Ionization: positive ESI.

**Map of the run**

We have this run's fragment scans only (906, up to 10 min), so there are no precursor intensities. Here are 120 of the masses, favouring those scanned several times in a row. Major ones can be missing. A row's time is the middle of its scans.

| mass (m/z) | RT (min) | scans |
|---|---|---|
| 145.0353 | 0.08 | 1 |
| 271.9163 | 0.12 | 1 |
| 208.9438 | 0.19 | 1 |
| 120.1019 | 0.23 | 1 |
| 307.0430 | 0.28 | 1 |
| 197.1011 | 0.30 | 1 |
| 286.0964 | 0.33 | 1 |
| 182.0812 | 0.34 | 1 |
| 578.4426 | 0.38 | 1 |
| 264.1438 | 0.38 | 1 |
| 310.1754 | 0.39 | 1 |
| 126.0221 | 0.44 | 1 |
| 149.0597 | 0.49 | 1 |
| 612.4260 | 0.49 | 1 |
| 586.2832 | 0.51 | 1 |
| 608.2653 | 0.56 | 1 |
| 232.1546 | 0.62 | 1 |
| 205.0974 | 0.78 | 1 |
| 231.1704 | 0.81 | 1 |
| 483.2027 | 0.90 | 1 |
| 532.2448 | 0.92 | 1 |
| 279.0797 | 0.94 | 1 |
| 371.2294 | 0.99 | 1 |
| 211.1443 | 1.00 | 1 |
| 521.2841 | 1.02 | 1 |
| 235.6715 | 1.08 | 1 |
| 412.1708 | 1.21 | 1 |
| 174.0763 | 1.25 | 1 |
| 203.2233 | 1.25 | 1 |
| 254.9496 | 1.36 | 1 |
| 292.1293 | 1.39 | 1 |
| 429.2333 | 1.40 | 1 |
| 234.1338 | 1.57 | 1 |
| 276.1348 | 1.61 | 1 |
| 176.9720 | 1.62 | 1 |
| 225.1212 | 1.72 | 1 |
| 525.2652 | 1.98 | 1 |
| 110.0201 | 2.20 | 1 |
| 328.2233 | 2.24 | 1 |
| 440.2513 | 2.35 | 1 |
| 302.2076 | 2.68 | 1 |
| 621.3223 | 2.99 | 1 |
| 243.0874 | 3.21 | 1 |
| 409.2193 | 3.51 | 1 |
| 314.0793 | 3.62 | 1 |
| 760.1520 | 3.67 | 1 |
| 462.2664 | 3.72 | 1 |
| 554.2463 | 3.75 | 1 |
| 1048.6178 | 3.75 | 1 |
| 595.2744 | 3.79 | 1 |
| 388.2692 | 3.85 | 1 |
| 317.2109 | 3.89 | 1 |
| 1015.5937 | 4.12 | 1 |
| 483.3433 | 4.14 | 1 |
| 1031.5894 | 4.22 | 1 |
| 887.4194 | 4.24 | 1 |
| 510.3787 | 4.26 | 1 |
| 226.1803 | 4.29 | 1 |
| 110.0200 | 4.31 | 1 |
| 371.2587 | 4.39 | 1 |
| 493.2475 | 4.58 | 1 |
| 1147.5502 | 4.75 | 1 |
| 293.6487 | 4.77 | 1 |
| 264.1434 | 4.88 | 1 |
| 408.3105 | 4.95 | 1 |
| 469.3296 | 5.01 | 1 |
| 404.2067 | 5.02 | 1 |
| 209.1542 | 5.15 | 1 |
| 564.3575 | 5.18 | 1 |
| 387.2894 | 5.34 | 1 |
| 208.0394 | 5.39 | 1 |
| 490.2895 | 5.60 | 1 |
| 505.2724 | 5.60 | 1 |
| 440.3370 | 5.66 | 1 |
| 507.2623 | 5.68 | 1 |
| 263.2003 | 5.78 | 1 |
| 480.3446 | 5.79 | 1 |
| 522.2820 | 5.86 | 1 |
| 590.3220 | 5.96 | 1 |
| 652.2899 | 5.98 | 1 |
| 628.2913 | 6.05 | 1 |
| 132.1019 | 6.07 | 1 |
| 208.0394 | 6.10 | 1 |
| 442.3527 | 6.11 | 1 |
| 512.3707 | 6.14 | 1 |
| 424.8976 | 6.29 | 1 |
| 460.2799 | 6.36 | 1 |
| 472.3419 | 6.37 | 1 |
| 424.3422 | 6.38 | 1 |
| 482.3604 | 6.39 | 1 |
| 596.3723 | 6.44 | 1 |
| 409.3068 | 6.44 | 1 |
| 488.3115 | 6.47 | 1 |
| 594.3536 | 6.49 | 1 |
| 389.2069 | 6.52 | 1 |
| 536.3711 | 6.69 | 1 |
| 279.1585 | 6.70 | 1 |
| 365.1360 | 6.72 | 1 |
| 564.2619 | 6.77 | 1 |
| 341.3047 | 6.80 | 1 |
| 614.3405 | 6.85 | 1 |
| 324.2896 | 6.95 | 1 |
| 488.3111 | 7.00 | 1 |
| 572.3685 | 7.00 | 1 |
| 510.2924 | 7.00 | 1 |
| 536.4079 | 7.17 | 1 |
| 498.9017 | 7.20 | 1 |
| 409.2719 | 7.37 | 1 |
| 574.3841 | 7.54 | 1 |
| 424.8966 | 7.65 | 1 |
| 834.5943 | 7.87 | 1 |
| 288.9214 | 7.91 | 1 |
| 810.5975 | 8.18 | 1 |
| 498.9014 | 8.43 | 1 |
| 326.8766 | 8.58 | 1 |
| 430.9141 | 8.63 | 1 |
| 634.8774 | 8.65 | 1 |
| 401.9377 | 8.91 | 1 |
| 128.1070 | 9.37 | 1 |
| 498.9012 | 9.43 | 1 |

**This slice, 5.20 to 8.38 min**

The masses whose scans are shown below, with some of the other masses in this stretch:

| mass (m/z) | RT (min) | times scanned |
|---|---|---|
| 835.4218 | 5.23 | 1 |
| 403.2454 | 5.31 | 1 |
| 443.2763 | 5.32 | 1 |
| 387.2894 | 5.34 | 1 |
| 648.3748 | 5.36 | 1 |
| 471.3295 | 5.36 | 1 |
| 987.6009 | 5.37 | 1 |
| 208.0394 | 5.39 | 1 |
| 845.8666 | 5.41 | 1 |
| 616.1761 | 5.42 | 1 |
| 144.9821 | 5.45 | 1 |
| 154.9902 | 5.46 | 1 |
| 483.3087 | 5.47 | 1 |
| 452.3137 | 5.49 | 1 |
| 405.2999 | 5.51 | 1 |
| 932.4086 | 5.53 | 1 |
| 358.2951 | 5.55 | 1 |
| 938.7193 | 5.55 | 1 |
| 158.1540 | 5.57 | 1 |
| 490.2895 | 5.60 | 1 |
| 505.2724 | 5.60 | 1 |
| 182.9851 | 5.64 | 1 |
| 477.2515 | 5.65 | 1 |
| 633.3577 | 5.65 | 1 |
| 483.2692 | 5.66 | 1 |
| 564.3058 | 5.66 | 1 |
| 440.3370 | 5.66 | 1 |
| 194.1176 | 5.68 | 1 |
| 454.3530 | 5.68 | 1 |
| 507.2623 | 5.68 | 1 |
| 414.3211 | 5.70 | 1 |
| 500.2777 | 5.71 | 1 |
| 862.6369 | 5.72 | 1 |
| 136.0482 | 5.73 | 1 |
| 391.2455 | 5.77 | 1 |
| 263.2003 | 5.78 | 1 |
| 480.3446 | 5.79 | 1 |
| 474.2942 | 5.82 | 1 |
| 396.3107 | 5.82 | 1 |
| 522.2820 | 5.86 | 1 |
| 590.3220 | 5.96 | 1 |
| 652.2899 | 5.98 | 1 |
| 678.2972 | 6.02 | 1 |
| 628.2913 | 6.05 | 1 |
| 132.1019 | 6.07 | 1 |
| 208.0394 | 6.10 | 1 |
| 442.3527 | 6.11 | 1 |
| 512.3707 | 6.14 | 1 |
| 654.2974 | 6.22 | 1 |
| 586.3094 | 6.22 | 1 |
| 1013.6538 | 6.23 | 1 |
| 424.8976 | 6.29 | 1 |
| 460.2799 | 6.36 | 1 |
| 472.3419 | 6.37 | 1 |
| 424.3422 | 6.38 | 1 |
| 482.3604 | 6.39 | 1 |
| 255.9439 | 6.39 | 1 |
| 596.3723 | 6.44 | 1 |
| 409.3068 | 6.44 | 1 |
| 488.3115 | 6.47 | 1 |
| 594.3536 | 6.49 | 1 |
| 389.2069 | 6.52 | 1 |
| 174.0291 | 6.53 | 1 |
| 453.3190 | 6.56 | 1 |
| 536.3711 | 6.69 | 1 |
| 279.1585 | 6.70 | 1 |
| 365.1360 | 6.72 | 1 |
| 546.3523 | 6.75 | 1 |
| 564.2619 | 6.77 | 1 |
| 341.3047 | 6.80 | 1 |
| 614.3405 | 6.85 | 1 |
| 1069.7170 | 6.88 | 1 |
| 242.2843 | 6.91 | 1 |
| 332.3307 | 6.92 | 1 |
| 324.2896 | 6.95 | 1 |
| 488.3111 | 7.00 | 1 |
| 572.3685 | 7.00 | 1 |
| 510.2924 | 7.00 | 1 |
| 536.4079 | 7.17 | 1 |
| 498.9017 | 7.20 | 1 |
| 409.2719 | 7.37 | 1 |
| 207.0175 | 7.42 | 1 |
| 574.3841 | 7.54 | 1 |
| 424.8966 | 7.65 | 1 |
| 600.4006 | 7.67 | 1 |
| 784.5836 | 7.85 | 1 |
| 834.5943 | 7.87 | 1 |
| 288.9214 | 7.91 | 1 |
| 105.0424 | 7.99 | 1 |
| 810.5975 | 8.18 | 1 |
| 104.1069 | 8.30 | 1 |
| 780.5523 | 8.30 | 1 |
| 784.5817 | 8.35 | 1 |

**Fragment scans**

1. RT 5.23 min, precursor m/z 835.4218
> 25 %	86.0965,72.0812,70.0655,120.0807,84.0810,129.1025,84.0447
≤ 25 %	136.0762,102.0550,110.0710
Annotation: By mass alone: 120.0807 C8H10N+, 86.0965 C5H12N+, 84.0810 C5H10N+, 72.0812 C4H10N+, 70.0655 C4H8N+.

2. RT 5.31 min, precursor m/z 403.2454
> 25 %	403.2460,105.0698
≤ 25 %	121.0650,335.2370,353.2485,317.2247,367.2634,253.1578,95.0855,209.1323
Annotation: By mass alone: 121.0650 C8H9O+, 105.0698 C8H9+, 95.0855 C7H11+.

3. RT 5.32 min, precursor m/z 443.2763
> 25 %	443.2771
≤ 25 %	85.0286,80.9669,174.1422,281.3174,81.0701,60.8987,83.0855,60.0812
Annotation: By mass alone: 85.0286 C4H5O2+, 83.0855 C6H11+, 81.0701 C6H9+, 60.0812 C3H10N+.

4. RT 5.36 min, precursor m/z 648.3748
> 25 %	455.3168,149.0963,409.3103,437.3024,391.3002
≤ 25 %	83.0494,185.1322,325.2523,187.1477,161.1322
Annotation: Likely formula C35H50O10 ([M+NH4]+, ion C35H54NO10+). Confidence 0.85.

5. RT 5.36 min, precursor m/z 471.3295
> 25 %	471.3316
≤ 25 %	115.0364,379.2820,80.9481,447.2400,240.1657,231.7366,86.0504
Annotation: Likely formula C24H48O7 ([M+Na]+, ion C24H48NaO7+). A better scan would help confirm this. Confidence 0.84.

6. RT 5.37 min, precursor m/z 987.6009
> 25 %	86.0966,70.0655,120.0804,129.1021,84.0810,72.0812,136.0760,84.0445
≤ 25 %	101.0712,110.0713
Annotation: By mass alone: 129.1021 C6H13N2O+, 120.0804 C8H10N+, 86.0966 C5H12N+, 84.0810 C5H10N+, 70.0655 C4H8N+.

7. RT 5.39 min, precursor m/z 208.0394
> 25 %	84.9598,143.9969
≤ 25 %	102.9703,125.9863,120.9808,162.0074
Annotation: Reads as calcium adduct ion (CaC7H10N3O2+). Confidence 0.80.

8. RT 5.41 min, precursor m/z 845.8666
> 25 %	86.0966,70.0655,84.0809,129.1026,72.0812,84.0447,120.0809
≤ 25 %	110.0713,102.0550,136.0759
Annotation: By mass alone: 129.1026 C6H13N2O+, 86.0966 C5H12N+, 84.0809 C5H10N+, 72.0812 C4H10N+, 70.0655 C4H8N+.

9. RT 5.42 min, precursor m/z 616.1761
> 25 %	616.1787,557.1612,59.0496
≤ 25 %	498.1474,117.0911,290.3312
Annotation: By mass alone: 117.0911 C6H13O2+, 59.0496 C3H7O+.

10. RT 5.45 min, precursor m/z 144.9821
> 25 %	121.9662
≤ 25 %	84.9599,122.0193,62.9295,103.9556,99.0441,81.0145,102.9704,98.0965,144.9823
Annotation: Likely inorganic or metal-containing ion. Confidence 0.80.

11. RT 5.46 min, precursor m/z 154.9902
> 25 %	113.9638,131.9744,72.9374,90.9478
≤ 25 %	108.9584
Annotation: Likely inorganic or metal-containing ion. Confidence 0.80.

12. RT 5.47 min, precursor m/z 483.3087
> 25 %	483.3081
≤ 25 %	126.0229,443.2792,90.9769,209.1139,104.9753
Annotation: The ion is C28H44NaO5+. A better scan would help confirm this.

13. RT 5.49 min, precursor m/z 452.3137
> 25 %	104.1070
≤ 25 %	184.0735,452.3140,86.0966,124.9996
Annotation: Likely formula C22H46NO6P ([M+H]+, ion C22H47NO6P+). Confidence 0.94.

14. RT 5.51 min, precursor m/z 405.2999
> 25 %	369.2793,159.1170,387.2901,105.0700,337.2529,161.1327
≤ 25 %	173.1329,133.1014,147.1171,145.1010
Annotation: Likely COC(=O)CCC(C)C1CCC2C3CC(=O)C4CC(O)CCC4(C)C3CCC12C or a close isomer (C25H40O4, [M+H]+). Confidence 0.90. Likely class: Steroids and steroid derivatives.
Chance of each structure for C25H40O4 [M+H]+:
  COC(=O)CCC(C)C1CCC2C3CC(=O)C4CC(O)CCC4(C)C3CCC12C: 0.18
  COC(=O)CCC(C)C1CCC2C3C(=O)CC4CC(O)CCC4(C)C3CCC12C: 0.11
  COC(=O)CCC(C)C1CCC2C3CCC4CC(O)CCC4(C)C34OC4CC12C: 0.06
  COC(=O)CCC(C)C1CCC2C3CCC4COC(=O)CCC4(C)C3CCC12C: 0.03
  COC(=O)CCC(C)C1CCC2C3CCC4CC(=O)CCC4(C)C3CC(O)C12C: 0.03
  something else: 0.59

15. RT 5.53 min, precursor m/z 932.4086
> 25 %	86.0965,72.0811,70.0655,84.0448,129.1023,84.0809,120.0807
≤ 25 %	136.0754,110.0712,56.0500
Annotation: By mass alone: 129.1023 C6H13N2O+, 86.0965 C5H12N+, 84.0448 C4H6NO+, 72.0811 C4H10N+, 70.0655 C4H8N+.

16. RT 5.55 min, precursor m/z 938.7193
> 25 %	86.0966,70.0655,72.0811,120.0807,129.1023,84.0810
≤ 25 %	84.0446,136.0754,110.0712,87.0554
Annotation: Ion formula probably C52H92N9O6+. Another ion of the same compound would help confirm this. Confidence 0.57.

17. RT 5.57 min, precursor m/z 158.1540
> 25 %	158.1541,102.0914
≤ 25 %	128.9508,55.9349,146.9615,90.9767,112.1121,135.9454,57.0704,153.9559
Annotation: Likely formula C9H19NO ([M+H]+, ion C9H20NO+).

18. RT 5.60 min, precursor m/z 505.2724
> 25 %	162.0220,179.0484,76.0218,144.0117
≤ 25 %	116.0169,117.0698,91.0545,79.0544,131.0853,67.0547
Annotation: Ion formula probably C27H41N2O5S+. Confidence 0.64.

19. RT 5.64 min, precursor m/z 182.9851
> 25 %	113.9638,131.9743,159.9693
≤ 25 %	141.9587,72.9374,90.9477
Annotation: Likely inorganic or metal-containing ion. Confidence 0.80.

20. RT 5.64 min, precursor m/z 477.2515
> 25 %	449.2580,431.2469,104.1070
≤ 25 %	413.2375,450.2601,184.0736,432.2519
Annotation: Precursor loses CO to 449.2580, CH2O2 to 431.2469. By mass alone: 104.1070 C5H14NO+.

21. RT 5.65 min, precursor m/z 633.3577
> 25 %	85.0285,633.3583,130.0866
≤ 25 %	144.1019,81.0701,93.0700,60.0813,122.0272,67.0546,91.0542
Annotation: Formula candidates: C34H53N2O7S+ 0.10. By mass alone: 144.1019 C7H14NO2+, 130.0866 C6H12NO2+, 93.0700 C7H9+, 85.0285 C4H5O2+, 81.0701 C6H9+.

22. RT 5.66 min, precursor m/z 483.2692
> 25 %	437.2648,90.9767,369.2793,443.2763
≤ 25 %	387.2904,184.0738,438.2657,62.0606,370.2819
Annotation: Precursor loses CH2O2 to 437.2648. By mass alone: 62.0606 C2H8NO+.

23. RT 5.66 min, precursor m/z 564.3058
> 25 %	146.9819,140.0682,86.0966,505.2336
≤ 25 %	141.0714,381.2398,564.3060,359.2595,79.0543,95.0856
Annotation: Probably LPC 20:5, C28H48NO7P, as [M+Na]+. Confidence 0.78.

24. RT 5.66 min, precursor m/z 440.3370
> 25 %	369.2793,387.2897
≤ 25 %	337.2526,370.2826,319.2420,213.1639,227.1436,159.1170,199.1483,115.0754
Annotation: [M+NH4]+ of C25H42O5. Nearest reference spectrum Cholic Acid, Methyl Ester, COC(=O)CCC(C)C1CCC2C3C(O)CC4CC(O)CCC4(C)C3CC(O)C12C; the fit is partial, so an isomer is as likely.

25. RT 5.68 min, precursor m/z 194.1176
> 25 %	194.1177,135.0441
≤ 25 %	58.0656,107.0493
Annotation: Tentatively (4-carboxyphenyl)methyl-trimethylazanium, C[N+](C)(C)Cc1ccc(C(=O)O)cc1 (C11H16NO2, [M]+). Confidence 0.58.
Chance of each structure for C11H16NO2 [M]+:
  (4-carboxyphenyl)methyl-trimethylazanium, C[N+](C)(C)Cc1ccc(C(=O)O)cc1: 0.58
  (3-carboxyphenyl)methyl-trimethylazanium, C[N+](C)(C)Cc1cccc(C(=O)O)c1: 0.06
  something else: 0.36

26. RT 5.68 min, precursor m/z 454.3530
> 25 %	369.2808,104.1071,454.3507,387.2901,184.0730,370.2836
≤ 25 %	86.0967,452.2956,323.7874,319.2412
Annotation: Ion formula probably C26H48NO5+. Confidence 0.66.
Chance of each structure for C26H44O5 [M+NH4]+:
  3-Dimethoxy-12alpha-hydroxycholanic acid, COC1(OC)CCC2(C)C(CCC3C2CC(O)C2(C)C(C(C)CCC(=O)O)CCC32)C1: 0.08
  COC1CCC2(C)C(C1)CC(OC)C1C2CC(O)C2(C)C(C(C)CCC(=O)O)CCC12: 0.04
  COC1CC2C(C(O)CC3CC(O)CCC32C)C2CCC(C(C)CC(C)C(=O)O)C12C: 0.04
  COC1CC2CC(O)CCC2(C)C2CC(O)C3(C)C(C(C)CC(C)C(=O)O)CCC3C12: 0.04
  something else: 0.80

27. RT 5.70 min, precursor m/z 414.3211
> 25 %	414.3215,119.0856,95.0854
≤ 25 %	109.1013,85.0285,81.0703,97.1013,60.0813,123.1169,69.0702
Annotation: The ion is C23H44NO5+. Confidence 1.00.

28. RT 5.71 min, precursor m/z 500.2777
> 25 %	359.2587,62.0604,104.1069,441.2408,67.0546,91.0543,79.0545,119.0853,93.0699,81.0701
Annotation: Probably LPE 20:5, C25H42NO7P, as [M+H]+. Confidence 0.81.

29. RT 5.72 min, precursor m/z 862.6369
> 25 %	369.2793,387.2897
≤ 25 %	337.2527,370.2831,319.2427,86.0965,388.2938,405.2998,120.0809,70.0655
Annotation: Comes out with scan 24, and together they fit one molecule, C25H42O5, as [M+NH4]+ there and [2M+NH4]+ here. The ion is then C50H88NO10+.

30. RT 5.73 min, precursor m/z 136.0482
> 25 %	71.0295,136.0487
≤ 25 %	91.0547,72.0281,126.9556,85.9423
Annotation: The ion is C4H7N3NaO+. Another ion of the same compound would help confirm this.

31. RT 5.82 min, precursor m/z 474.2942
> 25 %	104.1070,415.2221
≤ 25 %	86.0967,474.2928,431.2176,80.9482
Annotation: Tentatively the lipid LPC O-14:1 (C22H46NO6P, [M+Na]+). Confidence 0.64.

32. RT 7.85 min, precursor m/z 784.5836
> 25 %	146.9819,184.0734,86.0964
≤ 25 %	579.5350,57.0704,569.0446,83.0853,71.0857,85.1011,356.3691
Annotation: The ion is C42H84NNaO8P+. Confidence 0.95.

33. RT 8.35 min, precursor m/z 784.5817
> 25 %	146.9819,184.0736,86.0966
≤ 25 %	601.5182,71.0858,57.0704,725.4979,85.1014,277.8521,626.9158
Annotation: The ion is C42H84NNaO8P+. Confidence 0.95.

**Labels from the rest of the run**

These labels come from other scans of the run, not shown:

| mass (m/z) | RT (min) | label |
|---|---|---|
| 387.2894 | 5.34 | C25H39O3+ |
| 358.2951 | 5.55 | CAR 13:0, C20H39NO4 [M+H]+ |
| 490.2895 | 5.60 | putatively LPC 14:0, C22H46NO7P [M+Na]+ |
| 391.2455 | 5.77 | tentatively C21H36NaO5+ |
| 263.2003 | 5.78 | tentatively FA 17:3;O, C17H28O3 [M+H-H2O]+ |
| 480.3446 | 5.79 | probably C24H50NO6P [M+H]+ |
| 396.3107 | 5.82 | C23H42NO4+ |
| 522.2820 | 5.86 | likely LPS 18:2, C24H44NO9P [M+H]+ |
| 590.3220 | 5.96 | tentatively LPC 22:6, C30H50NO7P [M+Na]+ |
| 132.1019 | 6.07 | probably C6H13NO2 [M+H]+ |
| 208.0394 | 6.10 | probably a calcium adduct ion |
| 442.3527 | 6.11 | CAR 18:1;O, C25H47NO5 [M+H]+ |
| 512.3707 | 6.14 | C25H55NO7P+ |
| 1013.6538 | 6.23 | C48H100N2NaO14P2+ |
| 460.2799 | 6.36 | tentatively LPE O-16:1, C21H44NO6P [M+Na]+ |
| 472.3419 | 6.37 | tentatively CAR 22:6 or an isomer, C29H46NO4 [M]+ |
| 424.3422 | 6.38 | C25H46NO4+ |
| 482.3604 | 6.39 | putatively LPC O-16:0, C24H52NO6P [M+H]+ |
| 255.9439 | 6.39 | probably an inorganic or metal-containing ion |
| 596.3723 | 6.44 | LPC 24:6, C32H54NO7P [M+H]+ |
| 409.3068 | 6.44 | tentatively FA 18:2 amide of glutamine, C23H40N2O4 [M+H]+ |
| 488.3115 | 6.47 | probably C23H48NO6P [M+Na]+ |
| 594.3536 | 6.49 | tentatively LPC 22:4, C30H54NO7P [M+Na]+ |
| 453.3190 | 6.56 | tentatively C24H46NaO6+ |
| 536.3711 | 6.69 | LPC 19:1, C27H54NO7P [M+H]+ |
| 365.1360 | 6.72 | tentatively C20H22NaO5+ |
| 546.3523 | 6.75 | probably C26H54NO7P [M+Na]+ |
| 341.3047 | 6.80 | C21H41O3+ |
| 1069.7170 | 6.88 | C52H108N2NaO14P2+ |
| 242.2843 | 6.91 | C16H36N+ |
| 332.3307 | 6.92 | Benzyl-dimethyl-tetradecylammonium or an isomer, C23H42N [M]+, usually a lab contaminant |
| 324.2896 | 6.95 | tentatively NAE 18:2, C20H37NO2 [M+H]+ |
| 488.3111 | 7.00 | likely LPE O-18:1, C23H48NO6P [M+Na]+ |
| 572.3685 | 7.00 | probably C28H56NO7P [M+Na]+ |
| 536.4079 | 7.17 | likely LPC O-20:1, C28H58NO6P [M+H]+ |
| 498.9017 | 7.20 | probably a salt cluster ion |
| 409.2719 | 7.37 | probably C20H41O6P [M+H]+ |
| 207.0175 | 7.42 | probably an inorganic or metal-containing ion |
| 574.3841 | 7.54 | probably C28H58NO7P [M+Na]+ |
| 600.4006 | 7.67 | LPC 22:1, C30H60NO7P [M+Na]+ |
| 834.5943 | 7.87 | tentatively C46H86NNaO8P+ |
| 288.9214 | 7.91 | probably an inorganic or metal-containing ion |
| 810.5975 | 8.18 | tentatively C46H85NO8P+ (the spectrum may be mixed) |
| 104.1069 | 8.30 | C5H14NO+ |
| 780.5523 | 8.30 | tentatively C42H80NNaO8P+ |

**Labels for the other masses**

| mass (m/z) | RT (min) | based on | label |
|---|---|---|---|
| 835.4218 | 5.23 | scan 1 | unlabelled |
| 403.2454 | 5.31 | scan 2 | unlabelled |
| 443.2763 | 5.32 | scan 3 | unlabelled |
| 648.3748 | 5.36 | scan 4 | probably C35H50O10 [M+NH4]+ |
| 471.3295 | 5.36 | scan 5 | probably C24H48O7 [M+Na]+ |
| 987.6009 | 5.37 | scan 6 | unlabelled |
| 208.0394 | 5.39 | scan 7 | probably a calcium adduct ion |
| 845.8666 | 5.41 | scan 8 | unlabelled |
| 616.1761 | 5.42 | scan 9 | unlabelled |
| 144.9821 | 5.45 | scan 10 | probably an inorganic or metal-containing ion |
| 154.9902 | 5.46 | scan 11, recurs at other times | probably an inorganic or metal-containing ion (perhaps background, or a peak's tail) |
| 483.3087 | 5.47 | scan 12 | probably C28H44NaO5+ |
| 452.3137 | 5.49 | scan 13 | probably C22H46NO6P [M+H]+ |
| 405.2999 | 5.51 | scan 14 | likely COC(=O)CCC(C)C1CCC2C3CC(=O)C4CC(O)CCC4(C)C3CCC12C or an isomer, C25H40O4 [M+H]+ |
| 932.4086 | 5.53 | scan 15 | unlabelled |
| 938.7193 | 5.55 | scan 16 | tentatively C52H92N9O6+ |
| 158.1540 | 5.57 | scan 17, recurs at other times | probably C9H19NO [M+H]+ (perhaps background, or a peak's tail) |
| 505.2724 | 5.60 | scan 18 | tentatively C27H41N2O5S+ |
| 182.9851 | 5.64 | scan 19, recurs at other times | probably an inorganic or metal-containing ion (perhaps background, or a peak's tail) |
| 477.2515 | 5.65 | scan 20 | unlabelled |
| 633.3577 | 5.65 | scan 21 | unlabelled |
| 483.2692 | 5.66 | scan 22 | unlabelled |
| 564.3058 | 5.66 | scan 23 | likely LPC 20:5, C28H48NO7P [M+Na]+ |
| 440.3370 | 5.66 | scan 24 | tentatively Cholic Acid, Methyl Ester or an isomer, C25H42O5 [M+NH4]+ |
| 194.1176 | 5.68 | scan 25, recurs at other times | tentatively (4-carboxyphenyl)methyl-trimethylazanium, C11H16NO2 [M]+, usually a lab contaminant (perhaps background, or a peak's tail) |
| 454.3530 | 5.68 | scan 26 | tentatively C26H48NO5+ |
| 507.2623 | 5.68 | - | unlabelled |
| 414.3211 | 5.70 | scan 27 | C23H44NO5+ |
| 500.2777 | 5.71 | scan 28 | likely LPE 20:5, C25H42NO7P [M+H]+ |
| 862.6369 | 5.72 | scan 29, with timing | probably [2M+NH4]+ of the molecule that gives 440.3370 (tentatively Cholic Acid, Methyl Ester or an isomer) |
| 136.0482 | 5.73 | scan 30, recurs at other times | probably C4H7N3NaO+ (perhaps background, or a peak's tail) |
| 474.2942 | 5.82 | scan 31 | tentatively LPC O-14:1, C22H46NO6P [M+Na]+ |
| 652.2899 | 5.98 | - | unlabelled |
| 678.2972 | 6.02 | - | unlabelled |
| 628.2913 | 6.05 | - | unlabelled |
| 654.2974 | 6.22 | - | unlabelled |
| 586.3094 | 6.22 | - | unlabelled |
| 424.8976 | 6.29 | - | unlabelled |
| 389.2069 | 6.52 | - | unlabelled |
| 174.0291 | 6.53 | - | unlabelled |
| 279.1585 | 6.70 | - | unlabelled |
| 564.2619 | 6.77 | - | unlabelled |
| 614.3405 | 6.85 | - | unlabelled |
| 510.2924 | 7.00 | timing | probably [M+2Na-H]+ of the molecule that gives 488.3111 (likely LPE O-18:1) |
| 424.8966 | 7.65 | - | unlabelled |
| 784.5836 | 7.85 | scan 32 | C42H84NNaO8P+ |
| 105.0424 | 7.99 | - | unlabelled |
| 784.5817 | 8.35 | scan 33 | C42H84NNaO8P+ |

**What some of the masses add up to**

- At 5.66 min, 2 masses probably come from one molecule, tentatively Cholic Acid, Methyl Ester or an isomer (C25H42O5): 440.3370 [M+NH4]+ and 862.6369 [2M+NH4]+.
- At 7.00 min, 2 masses probably come from one molecule, likely LPE O-18:1 (C23H48NO6P): 488.3111 [M+Na]+ and 510.2924 [M+2Na-H]+.